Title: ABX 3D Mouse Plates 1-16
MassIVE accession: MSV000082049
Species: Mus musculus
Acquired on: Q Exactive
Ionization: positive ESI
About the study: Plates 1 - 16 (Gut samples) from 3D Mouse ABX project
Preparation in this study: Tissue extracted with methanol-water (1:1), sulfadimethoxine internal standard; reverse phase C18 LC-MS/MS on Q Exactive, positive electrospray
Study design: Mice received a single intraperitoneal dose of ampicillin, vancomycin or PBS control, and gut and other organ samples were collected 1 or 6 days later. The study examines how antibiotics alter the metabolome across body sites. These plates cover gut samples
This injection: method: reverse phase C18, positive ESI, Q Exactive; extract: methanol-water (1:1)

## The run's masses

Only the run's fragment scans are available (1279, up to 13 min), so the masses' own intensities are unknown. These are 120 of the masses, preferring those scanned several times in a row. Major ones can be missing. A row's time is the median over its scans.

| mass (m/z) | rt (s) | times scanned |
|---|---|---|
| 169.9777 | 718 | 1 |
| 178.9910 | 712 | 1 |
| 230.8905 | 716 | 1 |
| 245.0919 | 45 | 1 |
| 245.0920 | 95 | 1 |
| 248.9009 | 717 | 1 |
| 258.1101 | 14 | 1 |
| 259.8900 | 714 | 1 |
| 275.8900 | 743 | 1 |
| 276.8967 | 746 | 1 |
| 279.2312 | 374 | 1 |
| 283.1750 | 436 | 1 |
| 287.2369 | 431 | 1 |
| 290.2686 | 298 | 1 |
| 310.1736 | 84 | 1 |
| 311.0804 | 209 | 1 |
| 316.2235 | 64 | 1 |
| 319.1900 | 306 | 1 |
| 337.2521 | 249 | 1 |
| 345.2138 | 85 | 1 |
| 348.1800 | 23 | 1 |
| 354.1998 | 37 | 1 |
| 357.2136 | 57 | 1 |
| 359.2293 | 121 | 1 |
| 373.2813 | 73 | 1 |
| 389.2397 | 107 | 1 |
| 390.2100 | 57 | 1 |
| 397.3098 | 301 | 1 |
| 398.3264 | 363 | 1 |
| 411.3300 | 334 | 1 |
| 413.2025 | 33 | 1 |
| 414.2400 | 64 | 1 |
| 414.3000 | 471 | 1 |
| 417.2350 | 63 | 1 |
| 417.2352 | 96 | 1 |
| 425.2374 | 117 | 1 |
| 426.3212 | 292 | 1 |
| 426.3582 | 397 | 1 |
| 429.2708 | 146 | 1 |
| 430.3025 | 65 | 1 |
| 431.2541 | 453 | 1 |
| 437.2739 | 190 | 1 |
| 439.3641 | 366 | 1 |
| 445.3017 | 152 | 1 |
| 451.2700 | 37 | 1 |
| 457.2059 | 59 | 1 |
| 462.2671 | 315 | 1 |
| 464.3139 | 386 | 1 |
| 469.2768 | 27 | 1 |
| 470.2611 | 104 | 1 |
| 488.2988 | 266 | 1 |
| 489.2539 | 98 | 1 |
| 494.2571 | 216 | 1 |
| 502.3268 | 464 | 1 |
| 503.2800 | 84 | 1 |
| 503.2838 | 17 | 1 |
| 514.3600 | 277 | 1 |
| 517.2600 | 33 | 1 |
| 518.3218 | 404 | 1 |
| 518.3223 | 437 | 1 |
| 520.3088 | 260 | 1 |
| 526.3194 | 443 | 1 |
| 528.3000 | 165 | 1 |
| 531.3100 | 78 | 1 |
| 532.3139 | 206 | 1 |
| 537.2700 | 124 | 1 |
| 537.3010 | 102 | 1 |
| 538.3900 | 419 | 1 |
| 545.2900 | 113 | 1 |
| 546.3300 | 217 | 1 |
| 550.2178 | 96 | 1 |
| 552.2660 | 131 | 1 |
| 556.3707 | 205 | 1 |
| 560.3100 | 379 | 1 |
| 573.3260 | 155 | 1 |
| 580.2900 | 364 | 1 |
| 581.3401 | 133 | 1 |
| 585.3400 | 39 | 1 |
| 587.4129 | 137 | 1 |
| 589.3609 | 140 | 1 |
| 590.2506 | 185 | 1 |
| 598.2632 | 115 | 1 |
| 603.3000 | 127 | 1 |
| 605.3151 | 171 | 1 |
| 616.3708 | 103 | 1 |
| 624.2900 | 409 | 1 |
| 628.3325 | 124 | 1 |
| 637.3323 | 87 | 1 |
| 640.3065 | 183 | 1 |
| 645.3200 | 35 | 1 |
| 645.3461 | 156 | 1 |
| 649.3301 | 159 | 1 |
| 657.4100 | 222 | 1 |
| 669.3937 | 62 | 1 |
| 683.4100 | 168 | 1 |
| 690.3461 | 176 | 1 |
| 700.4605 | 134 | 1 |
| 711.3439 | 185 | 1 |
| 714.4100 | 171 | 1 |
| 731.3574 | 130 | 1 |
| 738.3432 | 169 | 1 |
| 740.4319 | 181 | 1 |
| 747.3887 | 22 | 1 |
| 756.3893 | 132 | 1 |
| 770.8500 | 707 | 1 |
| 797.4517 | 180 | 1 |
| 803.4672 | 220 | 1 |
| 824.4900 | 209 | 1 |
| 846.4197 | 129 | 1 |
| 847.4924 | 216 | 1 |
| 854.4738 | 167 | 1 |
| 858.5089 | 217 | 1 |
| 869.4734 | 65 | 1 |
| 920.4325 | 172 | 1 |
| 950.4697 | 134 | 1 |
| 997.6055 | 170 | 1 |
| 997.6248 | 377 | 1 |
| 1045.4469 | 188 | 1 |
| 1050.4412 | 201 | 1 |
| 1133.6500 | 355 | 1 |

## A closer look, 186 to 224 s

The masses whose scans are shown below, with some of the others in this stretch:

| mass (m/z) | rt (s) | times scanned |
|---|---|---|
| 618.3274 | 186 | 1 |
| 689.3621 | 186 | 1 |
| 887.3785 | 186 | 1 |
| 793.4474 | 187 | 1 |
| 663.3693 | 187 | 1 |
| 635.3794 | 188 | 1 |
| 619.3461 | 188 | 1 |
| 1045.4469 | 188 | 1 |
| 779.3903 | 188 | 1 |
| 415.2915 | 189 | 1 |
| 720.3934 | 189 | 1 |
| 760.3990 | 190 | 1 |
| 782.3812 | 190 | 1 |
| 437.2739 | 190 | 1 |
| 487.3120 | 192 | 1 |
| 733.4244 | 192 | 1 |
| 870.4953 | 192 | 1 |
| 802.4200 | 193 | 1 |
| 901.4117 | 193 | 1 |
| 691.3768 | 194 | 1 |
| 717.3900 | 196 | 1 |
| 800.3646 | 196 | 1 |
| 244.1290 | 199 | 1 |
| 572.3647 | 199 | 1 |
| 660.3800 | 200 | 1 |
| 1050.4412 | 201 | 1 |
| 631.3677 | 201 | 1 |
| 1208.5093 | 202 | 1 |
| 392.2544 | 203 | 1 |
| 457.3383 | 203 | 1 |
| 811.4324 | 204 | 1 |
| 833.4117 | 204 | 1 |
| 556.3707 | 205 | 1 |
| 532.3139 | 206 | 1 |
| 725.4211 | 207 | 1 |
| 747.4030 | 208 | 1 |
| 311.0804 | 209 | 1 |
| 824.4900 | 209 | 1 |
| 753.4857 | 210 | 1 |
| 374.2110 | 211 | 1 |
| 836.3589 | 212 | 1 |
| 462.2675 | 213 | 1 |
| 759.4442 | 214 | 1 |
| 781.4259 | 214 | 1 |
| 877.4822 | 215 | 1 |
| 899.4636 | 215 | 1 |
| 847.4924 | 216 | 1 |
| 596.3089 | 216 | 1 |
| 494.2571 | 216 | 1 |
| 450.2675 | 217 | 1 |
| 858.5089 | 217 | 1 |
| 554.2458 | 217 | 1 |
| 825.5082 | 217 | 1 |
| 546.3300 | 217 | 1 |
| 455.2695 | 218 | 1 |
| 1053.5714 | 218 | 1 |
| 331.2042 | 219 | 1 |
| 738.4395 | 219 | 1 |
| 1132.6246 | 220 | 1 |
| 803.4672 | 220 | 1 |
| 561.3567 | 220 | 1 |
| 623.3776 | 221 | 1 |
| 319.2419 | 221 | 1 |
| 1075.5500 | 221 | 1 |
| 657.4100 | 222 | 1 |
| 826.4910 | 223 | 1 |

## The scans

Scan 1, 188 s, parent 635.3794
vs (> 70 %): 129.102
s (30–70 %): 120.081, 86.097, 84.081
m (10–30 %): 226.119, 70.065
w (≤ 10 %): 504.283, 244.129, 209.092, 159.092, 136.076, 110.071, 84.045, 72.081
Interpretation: Small ions: 159.092 C10H11N2+, 120.081 C8H10N+, 110.071 C5H8N3+, 86.097 C5H12N+, 84.081 C5H10N+, 84.045 C4H6NO+, 72.081 C4H10N+, 70.065 C4H8N+. Often a marker: 120.081 (phenylalanine immonium), 86.097 (leucine or isoleucine immonium), 84.081 (lysine or pipecolate immonium); isomers are possible.

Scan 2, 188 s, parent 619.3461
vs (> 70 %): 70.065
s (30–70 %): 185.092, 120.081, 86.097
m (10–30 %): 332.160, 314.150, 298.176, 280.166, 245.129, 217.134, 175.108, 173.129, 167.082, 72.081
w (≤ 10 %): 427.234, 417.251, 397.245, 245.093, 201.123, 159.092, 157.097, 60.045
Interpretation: Likely formula C30H46N6O8 ([M+H]+, ion C30H47N6O8+).
Ranked candidates for C30H46N6O8 [M+H]+:
  CC(C)CC(NC(=O)C(CO)NC(=O)C1CCCN1C(=O)C(N)Cc1ccccc1)C(=O)NC(C(=O)NCC(=O)O)C(C)C (in silico): 0.10
  CCC(C)C(NC(=O)C(CO)NC(=O)C1CCCN1C(=O)C(N)Cc1ccccc1)C(=O)NC(C(=O)NCC(=O)O)C(C)C (in silico): 0.03
  other: 0.87
Peak formulas, by exact mass:
  60.045 C2H6NO+
  70.065 C4H8N+
  72.081 C4H10N+
  86.097 C5H12N+
  120.081 C8H10N+
  157.097 C7H13N2O2+
  159.092 C10H11N2+
  167.082 C8H11N2O2+
  173.129 C8H17N2O2+
  175.108 C7H15N2O3+
  185.092 C8H13N2O3+
  201.123 C9H17N2O3+
  217.134 C13H17N2O+
  245.093 C13H13N2O3+
  245.129 C14H17N2O2+
  280.166 C14H22N3O3+
  298.176 C14H24N3O4+
  314.150 C17H20N3O3+
  332.160 C17H22N3O4+
  397.245 C19H33N4O5+
  417.251 C22H33N4O4+

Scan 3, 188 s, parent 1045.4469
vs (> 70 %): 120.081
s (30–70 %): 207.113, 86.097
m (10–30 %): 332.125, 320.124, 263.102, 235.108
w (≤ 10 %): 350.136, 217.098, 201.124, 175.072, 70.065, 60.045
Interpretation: Tentative composition C46H65N10O18+.
Peak formulas, by exact mass:
  60.045 C2H6NO+
  70.065 C4H8N+
  86.097 C5H12N+
  120.081 C8H10N+
  201.124 C9H17N2O3+
  207.113 C11H15N2O2+
  217.098 C12H13N2O2+
  235.108 C12H15N2O3+
  320.124 C15H18N3O5+

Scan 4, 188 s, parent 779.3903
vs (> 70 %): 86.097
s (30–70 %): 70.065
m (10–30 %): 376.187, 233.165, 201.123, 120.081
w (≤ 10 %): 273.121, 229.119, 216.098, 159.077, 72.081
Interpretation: Likely formula C33H56N8O12 ([M+Na]+, ion C33H56N8NaO12+). Class: Carboxylic acids and derivatives. Another ion of the same compound would help confirm this.
Peak formulas, by exact mass:
  70.065 C4H8N+
  72.081 C4H10N+
  86.097 C5H12N+
  120.081 C8H10N+
  159.077 C6H11N2O3+
  201.123 C9H17N2O3+
  216.098 C8H14N3O4+
  233.165 C14H21N2O+

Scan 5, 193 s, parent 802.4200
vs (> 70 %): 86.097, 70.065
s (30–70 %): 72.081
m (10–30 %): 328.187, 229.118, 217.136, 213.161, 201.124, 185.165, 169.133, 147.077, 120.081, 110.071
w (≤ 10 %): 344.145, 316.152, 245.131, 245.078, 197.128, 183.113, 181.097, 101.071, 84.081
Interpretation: Small ions: 147.077 C5H11N2O3+, 120.081 C8H10N+, 110.071 C5H8N3+, 101.071 C4H9N2O+, 86.097 C5H12N+, 84.081 C5H10N+, 72.081 C4H10N+, 70.065 C4H8N+. Often a marker: 86.097 (leucine or isoleucine immonium), 70.065 (proline immonium); isomers are possible.

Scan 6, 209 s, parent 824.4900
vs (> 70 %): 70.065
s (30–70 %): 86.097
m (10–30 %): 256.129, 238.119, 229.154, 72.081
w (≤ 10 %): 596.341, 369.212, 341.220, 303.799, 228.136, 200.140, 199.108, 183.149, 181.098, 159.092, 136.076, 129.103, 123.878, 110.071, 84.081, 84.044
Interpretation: Small ions: 136.076 C8H10NO+, 110.071 C5H8N3+, 86.097 C5H12N+, 84.081 C5H10N+, 84.044 C4H6NO+, 72.081 C4H10N+, 70.065 C4H8N+. Often a marker: 86.097 (leucine or isoleucine immonium), 70.065 (proline immonium); isomers are possible.

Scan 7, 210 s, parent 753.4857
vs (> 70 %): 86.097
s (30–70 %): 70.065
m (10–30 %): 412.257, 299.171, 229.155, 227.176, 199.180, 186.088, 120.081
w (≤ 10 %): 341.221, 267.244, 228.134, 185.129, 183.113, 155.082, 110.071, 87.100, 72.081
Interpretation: Likely formula C36H64N8O9 ([M+H]+, ion C36H65N8O9+).
Peak formulas, by exact mass:
  70.065 C4H8N+
  72.081 C4H10N+
  86.097 C5H12N+
  110.071 C5H8N3+
  120.081 C8H10N+
  155.082 C7H11N2O2+
  183.113 C9H15N2O2+
  185.129 C9H17N2O2+
  186.088 C7H12N3O3+
  199.180 C11H23N2O+
  227.176 C12H23N2O2+
  228.134 C10H18N3O3+
  229.155 C11H21N2O3+
  267.244 C16H31N2O+
  341.221 C17H25N8+

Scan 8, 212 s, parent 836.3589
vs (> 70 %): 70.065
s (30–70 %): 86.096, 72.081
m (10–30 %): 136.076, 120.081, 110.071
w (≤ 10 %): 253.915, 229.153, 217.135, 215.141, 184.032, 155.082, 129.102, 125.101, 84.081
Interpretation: Small ions: 155.082 C7H11N2O2+, 136.076 C8H10NO+, 120.081 C8H10N+, 110.071 C5H8N3+, 86.096 C5H12N+, 84.081 C5H10N+, 72.081 C4H10N+, 70.065 C4H8N+. Often a marker: 120.081 (phenylalanine immonium), 110.071 (histidine immonium), 86.096 (leucine or isoleucine immonium); isomers are possible.

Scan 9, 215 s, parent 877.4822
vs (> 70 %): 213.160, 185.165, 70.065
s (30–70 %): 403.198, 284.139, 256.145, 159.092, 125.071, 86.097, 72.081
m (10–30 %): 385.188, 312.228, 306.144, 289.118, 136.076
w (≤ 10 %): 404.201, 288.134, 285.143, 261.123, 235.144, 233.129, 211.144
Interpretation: [M+H]+ of C45H64N8O10; probably Spinorphin, CC(C)CC(N)C(=O)NC(C(=O)NC(C(=O)NC(Cc1ccc(O)cc1)C(=O)N1CCCC1C(=O)NC(Cc1c[nH]c2ccccc12)C(=O)NC(C(=O)O)C(C)O)C(C)C)C(C)C or a near isomer.
Peak formulas, by exact mass:
  70.065 C4H8N+
  72.081 C4H10N+
  86.097 C5H12N+
  125.071 C6H9N2O+
  136.076 C8H10NO+
  159.092 C10H11N2+
  185.165 C10H21N2O+
  211.144 C11H19N2O2+
  213.160 C11H21N2O2+
  233.129 C13H17N2O2+
  235.144 C13H19N2O2+
  256.145 C15H18N3O+
  261.123 C14H17N2O3+
  284.139 C16H18N3O2+
  288.134 C15H18N3O3+
  289.118 C15H17N2O4+
  306.144 C15H20N3O4+
  312.228 C16H30N3O3+

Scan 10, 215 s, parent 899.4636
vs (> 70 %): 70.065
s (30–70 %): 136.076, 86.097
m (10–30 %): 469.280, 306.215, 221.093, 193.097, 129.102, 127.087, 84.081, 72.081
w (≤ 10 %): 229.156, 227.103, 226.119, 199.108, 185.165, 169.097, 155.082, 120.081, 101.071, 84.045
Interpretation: Appears at about the same time as scan 9, and the two masses fit one molecule, C45H64N8O10, as [M+H]+ there and [M+Na]+ here. [M+Na]+ of C45H64N8O10; a weak lead is Spinorphin, CC(C)CC(N)C(=O)NC(C(=O)NC(C(=O)NC(Cc1ccc(O)cc1)C(=O)N1CCCC1C(=O)NC(Cc1c[nH]c2ccccc12)C(=O)NC(C(=O)O)C(C)O)C(C)C)C(C)C or something close to it. Another ion of the same compound would help confirm this.
Peak formulas, by exact mass:
  70.065 C4H8N+
  72.081 C4H10N+
  84.045 C4H6NO+
  84.081 C5H10N+
  86.097 C5H12N+
  101.071 C4H9N2O+
  120.081 C8H10N+
  127.087 C6H11N2O+
  136.076 C8H10NO+
  155.082 C7H11N2O2+
  169.097 C8H13N2O2+
  185.165 C10H21N2O+
  193.097 C10H13N2O2+
  199.108 C9H15N2O3+
  221.093 C11H13N2O3+
  226.119 C10H16N3O3+
  306.215 C15H29N3NaO2+

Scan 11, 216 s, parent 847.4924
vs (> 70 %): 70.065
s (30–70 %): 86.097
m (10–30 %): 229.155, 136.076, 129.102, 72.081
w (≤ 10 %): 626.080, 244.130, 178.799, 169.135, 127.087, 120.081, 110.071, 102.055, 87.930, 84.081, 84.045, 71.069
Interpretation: Tentative composition C39H68N8NaO11+. Another ion of the same compound would help confirm this.
Peak formulas, by exact mass:
  70.065 C4H8N+
  72.081 C4H10N+
  84.045 C4H6NO+
  84.081 C5H10N+
  86.097 C5H12N+
  102.055 C4H8NO2+
  110.071 C5H8N3+
  120.081 C8H10N+
  127.087 C6H11N2O+
  136.076 C8H10NO+
  229.155 C11H21N2O3+

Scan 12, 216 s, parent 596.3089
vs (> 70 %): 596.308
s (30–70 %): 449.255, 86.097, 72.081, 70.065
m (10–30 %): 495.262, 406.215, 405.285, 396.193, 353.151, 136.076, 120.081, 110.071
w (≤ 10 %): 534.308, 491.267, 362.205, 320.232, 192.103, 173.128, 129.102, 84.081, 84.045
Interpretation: Small ions: 173.128 C8H17N2O2+, 136.076 C8H10NO+, 120.081 C8H10N+, 110.071 C5H8N3+, 86.097 C5H12N+, 84.081 C5H10N+, 84.045 C4H6NO+, 72.081 C4H10N+, 70.065 C4H8N+. Often a marker: 136.076 (tyrosine immonium), 120.081 (phenylalanine immonium), 110.071 (histidine immonium); isomers are possible.

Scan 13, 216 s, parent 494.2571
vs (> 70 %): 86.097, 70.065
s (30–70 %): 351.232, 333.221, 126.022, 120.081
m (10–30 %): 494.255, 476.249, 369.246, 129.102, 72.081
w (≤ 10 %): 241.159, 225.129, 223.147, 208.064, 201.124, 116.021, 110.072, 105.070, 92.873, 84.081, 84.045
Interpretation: Tentative composition C26H40NO6S+.
Peak formulas, by exact mass:
  70.065 C4H8N+
  72.081 C4H10N+
  84.045 C4H6NO+
  84.081 C5H10N+
  86.097 C5H12N+
  105.070 C8H9+
  120.081 C8H10N+
  126.022 C2H8NO3S+
  208.064 C7H14NO4S+
  241.159 C17H21O+
  333.221 C24H29O+
  351.232 C24H31O2+
  369.246 C21H37O3S+
  476.249 C26H38NO5S+ (H2O lost)
  494.255 C26H40NO6S+ (precursor)

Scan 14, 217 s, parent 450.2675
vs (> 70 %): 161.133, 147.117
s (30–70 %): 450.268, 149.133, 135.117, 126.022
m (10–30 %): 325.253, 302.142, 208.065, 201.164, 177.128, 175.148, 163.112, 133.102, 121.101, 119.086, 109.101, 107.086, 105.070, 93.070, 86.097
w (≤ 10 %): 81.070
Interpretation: [M+H-2H2O]+ of C25H43NO6S; a weak lead is CC(CC(=O)NCCS(=O)(=O)O)C1CCC2C3C(O)CC4CC(O)CCC4(C)C3CCC12C or something close to it.
Peak formulas, by exact mass:
  81.070 C6H9+
  86.097 C5H12N+
  93.070 C7H9+
  105.070 C8H9+
  107.086 C8H11+
  109.101 C8H13+
  119.086 C9H11+
  121.101 C9H13+
  126.022 C2H8NO3S+
  133.102 C10H13+
  135.117 C10H15+
  147.117 C11H15+
  149.133 C11H17+
  161.133 C12H17+
  163.112 C11H15O+
  175.148 C13H19+
  177.128 C12H17O+
  201.164 C15H21+
  208.065 C7H14NO4S+
  302.142 C14H24NO4S+
  325.253 C23H33O+
  450.268 C25H40NO4S+ (precursor)

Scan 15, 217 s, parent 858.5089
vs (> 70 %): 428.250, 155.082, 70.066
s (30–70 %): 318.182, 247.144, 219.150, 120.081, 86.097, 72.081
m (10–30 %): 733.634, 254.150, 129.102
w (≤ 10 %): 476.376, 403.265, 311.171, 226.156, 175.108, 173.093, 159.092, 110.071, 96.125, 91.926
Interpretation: Small ions: 159.092 C10H11N2+, 155.082 C7H11N2O2+, 120.081 C8H10N+, 110.071 C5H8N3+, 86.097 C5H12N+, 72.081 C4H10N+, 70.066 C4H8N+. Often a marker: 120.081 (phenylalanine immonium), 86.097 (leucine or isoleucine immonium), 70.066 (proline immonium); isomers are possible.

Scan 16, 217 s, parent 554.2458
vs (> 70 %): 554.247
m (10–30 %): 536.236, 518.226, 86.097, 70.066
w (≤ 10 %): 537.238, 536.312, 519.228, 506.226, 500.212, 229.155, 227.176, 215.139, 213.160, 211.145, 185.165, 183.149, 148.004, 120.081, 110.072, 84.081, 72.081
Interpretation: Mass differences fit H2O to 536.236, 2 H2O to 518.226. Small ions: 120.081 C8H10N+, 110.072 C5H8N3+, 86.097 C5H12N+, 84.081 C5H10N+, 72.081 C4H10N+, 70.066 C4H8N+. Often a marker: 120.081 (phenylalanine immonium), 110.072 (histidine immonium), 70.066 (proline immonium); isomers are possible.

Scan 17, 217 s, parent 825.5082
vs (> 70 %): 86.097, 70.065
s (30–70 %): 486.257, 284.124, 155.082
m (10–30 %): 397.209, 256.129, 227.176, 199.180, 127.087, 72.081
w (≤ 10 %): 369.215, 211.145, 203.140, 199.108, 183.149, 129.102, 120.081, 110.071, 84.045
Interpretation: Tentative composition C39H69N8O11+.
Peak formulas, by exact mass:
  70.065 C4H8N+
  72.081 C4H10N+
  84.045 C4H6NO+
  86.097 C5H12N+
  110.071 C5H8N3+
  120.081 C8H10N+
  127.087 C6H11N2O+
  155.082 C7H11N2O2+
  183.149 C10H19N2O+
  199.108 C9H15N2O3+
  199.180 C11H23N2O+
  203.140 C9H19N2O3+
  211.145 C11H19N2O2+
  227.176 C12H23N2O2+
  256.129 C11H18N3O4+
  284.124 C12H18N3O5+
  486.257 C21H36N5O8+

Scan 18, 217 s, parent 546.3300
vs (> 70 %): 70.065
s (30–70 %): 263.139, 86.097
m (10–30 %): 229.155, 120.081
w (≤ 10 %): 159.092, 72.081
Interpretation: Tentative composition C28H44N5O6+.
Peak formulas, by exact mass:
  70.065 C4H8N+
  72.081 C4H10N+
  86.097 C5H12N+
  120.081 C8H10N+
  159.092 C10H11N2+
  229.155 C11H21N2O3+
  263.139 C14H19N2O3+

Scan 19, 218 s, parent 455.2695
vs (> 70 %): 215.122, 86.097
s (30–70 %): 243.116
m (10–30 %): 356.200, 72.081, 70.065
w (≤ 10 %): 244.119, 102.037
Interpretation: Small ions: 86.097 C5H12N+, 72.081 C4H10N+, 70.065 C4H8N+. Often a marker: 86.097 (leucine or isoleucine immonium); isomers are possible. Ranked ion formulas (unconfirmed): C22H39N4O4S+ 0.09.

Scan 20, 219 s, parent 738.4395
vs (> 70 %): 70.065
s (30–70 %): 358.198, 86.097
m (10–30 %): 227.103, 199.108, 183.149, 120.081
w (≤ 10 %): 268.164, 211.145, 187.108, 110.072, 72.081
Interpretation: Small ions: 120.081 C8H10N+, 86.097 C5H12N+, 72.081 C4H10N+, 70.065 C4H8N+. Often a marker: 86.097 (leucine or isoleucine immonium), 70.065 (proline immonium); isomers are possible.

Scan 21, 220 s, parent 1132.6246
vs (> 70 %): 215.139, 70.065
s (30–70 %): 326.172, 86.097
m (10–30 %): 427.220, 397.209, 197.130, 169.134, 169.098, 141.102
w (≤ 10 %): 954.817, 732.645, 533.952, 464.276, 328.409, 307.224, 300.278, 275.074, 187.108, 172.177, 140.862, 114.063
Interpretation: Small ions: 169.134 C9H17N2O+, 169.098 C8H13N2O2+, 141.102 C7H13N2O+, 86.097 C5H12N+, 70.065 C4H8N+. Often a marker: 86.097 (leucine or isoleucine immonium), 70.065 (proline immonium); isomers are possible.

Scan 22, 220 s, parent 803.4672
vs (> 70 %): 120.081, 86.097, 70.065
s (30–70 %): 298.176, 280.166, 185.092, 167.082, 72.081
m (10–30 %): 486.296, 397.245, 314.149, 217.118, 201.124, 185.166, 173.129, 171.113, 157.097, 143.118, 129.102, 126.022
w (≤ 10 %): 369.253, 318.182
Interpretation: Tentative composition C39H63N8O10+.
Peak formulas, by exact mass:
  70.065 C4H8N+
  72.081 C4H10N+
  86.097 C5H12N+
  120.081 C8H10N+
  143.118 C7H15N2O+
  157.097 C7H13N2O2+
  167.082 C8H11N2O2+
  171.113 C8H15N2O2+
  173.129 C8H17N2O2+
  185.092 C8H13N2O3+
  185.166 C10H21N2O+
  201.124 C9H17N2O3+
  217.118 C9H17N2O4+
  280.166 C14H22N3O3+
  298.176 C14H24N3O4+
  314.149 C17H20N3O3+
  318.182 C17H24N3O3+
  486.296 C27H40N3O5+

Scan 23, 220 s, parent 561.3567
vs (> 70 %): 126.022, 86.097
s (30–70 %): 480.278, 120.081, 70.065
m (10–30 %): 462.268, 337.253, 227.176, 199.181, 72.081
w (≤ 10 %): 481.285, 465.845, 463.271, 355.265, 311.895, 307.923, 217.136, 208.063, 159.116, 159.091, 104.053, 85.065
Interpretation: Tentative composition C28H53N2O7S+. Class: Steroids and steroid derivatives.
Ranked candidates for C28H49NO7S [M+NH4]+:
  CCC1C(O)C2C3CCC(C(C)CCC(=O)NCCS(=O)(=O)O)C3(C)CC(O)C2C2(C)CCC(O)CC12: 0.10
  COC1(OC)CCC2(C)C(CC(O)C3C2CCC2(C)C(C(C)CCC(=O)NCCS(=O)(=O)O)CCC32)C1 (in silico): 0.06
  other: 0.84
Peak formulas, by exact mass:
  70.065 C4H8N+
  72.081 C4H10N+
  85.065 C5H9O+
  86.097 C5H12N+
  104.053 C4H10NS+
  120.081 C8H10N+
  126.022 C2H8NO3S+
  159.091 C10H11N2+
  159.116 C12H15+
  199.181 C11H23N2O+
  217.136 C10H21N2OS+
  227.176 C12H23N2O2+
  337.253 C16H37N2O3S+
  462.268 C26H40NO4S+
  480.278 C26H42NO5S+

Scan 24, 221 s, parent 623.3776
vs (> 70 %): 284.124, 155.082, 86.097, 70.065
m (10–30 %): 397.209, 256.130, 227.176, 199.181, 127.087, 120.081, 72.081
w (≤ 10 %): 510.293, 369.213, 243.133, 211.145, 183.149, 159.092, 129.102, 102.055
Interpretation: Tentative composition C30H51N6O8+. Another ion of the same compound would help confirm this.
Peak formulas, by exact mass:
  70.065 C4H8N+
  72.081 C4H10N+
  86.097 C5H12N+
  102.055 C4H8NO2+
  120.081 C8H10N+
  127.087 C6H11N2O+
  155.082 C7H11N2O2+
  159.092 C10H11N2+
  183.149 C10H19N2O+
  199.181 C11H23N2O+
  211.145 C11H19N2O2+
  227.176 C12H23N2O2+
  243.133 C11H19N2O4+
  256.130 C11H18N3O4+
  284.124 C12H18N3O5+
  369.213 C17H29N4O5+
  397.209 C18H29N4O6+
  510.293 C24H40N5O7+

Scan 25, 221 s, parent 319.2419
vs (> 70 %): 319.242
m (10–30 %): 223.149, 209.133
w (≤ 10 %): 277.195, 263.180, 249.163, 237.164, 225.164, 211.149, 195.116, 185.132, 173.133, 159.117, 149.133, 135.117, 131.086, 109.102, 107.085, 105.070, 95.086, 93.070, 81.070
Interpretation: Tentative composition C24H31+. This spectrum alone may not be enough to confirm it.
Peak formulas, by exact mass:
  81.070 C6H9+
  93.070 C7H9+
  95.086 C7H11+
  105.070 C8H9+
  107.085 C8H11+
  109.102 C8H13+
  131.086 C10H11+
  135.117 C10H15+
  149.133 C11H17+
  159.117 C12H15+
  173.133 C13H17+
  185.132 C14H17+
  195.116 C15H15+
  209.133 C16H17+
  211.149 C16H19+
  223.149 C17H19+ (C7H12 lost)
  225.164 C17H21+ (C7H10 lost)
  237.164 C18H21+ (C6H10 lost)
  249.163 C19H21+ (C5H10 lost)
  263.180 C20H23+ (C4H8 lost)
  277.195 C21H25+ (C3H6 lost)
  319.242 C24H31+ (precursor)

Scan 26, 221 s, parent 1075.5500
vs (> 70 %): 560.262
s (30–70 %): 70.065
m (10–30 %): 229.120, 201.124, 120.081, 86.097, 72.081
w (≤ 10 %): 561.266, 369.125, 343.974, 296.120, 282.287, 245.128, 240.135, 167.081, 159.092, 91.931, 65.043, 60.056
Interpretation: Small ions: 159.092 C10H11N2+, 120.081 C8H10N+, 86.097 C5H12N+, 72.081 C4H10N+, 70.065 C4H8N+. Often a marker: 120.081 (phenylalanine immonium), 86.097 (leucine or isoleucine immonium), 70.065 (proline immonium); isomers are possible.

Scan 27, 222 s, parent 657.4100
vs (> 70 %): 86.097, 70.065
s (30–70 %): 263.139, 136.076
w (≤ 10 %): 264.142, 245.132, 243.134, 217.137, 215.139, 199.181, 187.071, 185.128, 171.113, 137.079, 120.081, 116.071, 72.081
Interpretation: Small ions: 171.113 C8H15N2O2+, 136.076 C8H10NO+, 120.081 C8H10N+, 116.071 C5H10NO2+, 86.097 C5H12N+, 72.081 C4H10N+, 70.065 C4H8N+. Often a marker: 136.076 (tyrosine immonium), 86.097 (leucine or isoleucine immonium), 70.065 (proline immonium); isomers are possible.

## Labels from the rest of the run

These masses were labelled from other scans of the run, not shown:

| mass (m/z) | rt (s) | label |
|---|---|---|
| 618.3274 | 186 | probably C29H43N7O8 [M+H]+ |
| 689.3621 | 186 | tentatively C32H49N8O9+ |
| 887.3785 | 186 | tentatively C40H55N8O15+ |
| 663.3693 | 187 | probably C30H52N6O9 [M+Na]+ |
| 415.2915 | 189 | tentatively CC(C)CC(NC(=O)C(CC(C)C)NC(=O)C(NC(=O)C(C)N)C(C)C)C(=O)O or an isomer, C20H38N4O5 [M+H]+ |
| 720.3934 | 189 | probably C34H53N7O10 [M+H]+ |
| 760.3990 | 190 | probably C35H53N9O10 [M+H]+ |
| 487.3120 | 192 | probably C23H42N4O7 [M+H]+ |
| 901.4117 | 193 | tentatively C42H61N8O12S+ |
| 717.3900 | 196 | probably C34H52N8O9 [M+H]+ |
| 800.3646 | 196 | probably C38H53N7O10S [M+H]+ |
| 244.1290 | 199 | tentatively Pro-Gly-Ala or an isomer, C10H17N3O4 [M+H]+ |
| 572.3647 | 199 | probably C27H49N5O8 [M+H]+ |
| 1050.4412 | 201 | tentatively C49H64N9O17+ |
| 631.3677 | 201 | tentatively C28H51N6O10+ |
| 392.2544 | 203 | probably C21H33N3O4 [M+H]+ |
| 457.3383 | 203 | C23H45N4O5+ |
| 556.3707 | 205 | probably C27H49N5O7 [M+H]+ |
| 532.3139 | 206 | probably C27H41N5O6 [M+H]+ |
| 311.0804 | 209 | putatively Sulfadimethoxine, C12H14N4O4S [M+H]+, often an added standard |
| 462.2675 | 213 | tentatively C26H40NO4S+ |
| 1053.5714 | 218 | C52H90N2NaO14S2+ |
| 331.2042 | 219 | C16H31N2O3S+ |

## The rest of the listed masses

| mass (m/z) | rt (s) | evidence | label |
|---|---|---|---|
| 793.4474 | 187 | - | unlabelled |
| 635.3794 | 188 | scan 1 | unlabelled |
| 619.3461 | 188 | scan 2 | probably C30H46N6O8 [M+H]+ |
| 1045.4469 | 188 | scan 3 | tentatively C46H65N10O18+ |
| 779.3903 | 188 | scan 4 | probably C33H56N8O12 [M+Na]+ |
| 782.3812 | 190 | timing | probably [M+Na]+ of the molecule that gives 760.3990 (C35H53N9O10) |
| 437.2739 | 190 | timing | probably [M+Na]+ of the molecule that gives 415.2915 (C20H38N4O5) |
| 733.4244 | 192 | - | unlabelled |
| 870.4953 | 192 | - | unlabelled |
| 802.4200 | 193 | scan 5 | unlabelled |
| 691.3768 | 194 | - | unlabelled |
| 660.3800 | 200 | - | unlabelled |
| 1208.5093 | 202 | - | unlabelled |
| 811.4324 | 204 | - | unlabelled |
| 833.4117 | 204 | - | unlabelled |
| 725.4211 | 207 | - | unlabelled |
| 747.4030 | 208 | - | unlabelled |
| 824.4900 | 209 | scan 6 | unlabelled |
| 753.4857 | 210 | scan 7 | probably C36H64N8O9 [M+H]+ |
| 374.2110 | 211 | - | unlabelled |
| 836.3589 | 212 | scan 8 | unlabelled |
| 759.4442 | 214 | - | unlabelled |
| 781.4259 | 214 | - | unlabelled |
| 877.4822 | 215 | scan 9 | likely Spinorphin or an isomer, C45H64N8O10 [M+H]+ |
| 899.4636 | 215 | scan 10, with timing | probably [M+Na]+ of the molecule that gives 877.4822 (likely Spinorphin or an isomer) |
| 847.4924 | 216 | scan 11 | tentatively C39H68N8NaO11+ |
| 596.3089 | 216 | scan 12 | unlabelled |
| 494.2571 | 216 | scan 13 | tentatively C26H40NO6S+ |
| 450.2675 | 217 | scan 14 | tentatively CC(CC(=O)NCCS(=O)(=O)O)C1CCC2C3C(O)CC4CC(O)CCC4(C)C3CCC12C or an isomer, C25H43NO6S [M+H-2H2O]+ |
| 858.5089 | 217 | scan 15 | unlabelled |
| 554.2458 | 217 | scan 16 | unlabelled |
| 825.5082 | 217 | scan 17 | tentatively C39H69N8O11+ |
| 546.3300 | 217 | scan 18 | tentatively C28H44N5O6+ |
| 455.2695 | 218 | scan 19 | unlabelled |
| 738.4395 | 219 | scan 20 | unlabelled |
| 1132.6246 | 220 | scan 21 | unlabelled |
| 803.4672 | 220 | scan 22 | tentatively C39H63N8O10+ |
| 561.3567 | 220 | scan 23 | tentatively C28H53N2O7S+ |
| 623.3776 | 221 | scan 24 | tentatively C30H51N6O8+ |
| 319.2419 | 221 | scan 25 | tentatively C24H31+ |
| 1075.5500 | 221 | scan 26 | unlabelled |
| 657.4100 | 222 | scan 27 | unlabelled |
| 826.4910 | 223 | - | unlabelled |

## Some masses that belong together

- At 189 s, 2 masses probably come from one molecule, tentatively CC(C)CC(NC(=O)C(CC(C)C)NC(=O)C(NC(=O)C(C)N)C(C)C)C(=O)O or an isomer (C20H38N4O5): 415.2915 [M+H]+ and 437.2739 [M+Na]+.
- At 190 s, 2 masses probably come from one molecule, C35H53N9O10: 760.3990 [M+H]+ and 782.3812 [M+Na]+.
- At 215 s, 2 masses probably come from one molecule, likely Spinorphin or an isomer (C45H64N8O10): 877.4822 [M+H]+ and 899.4636 [M+Na]+.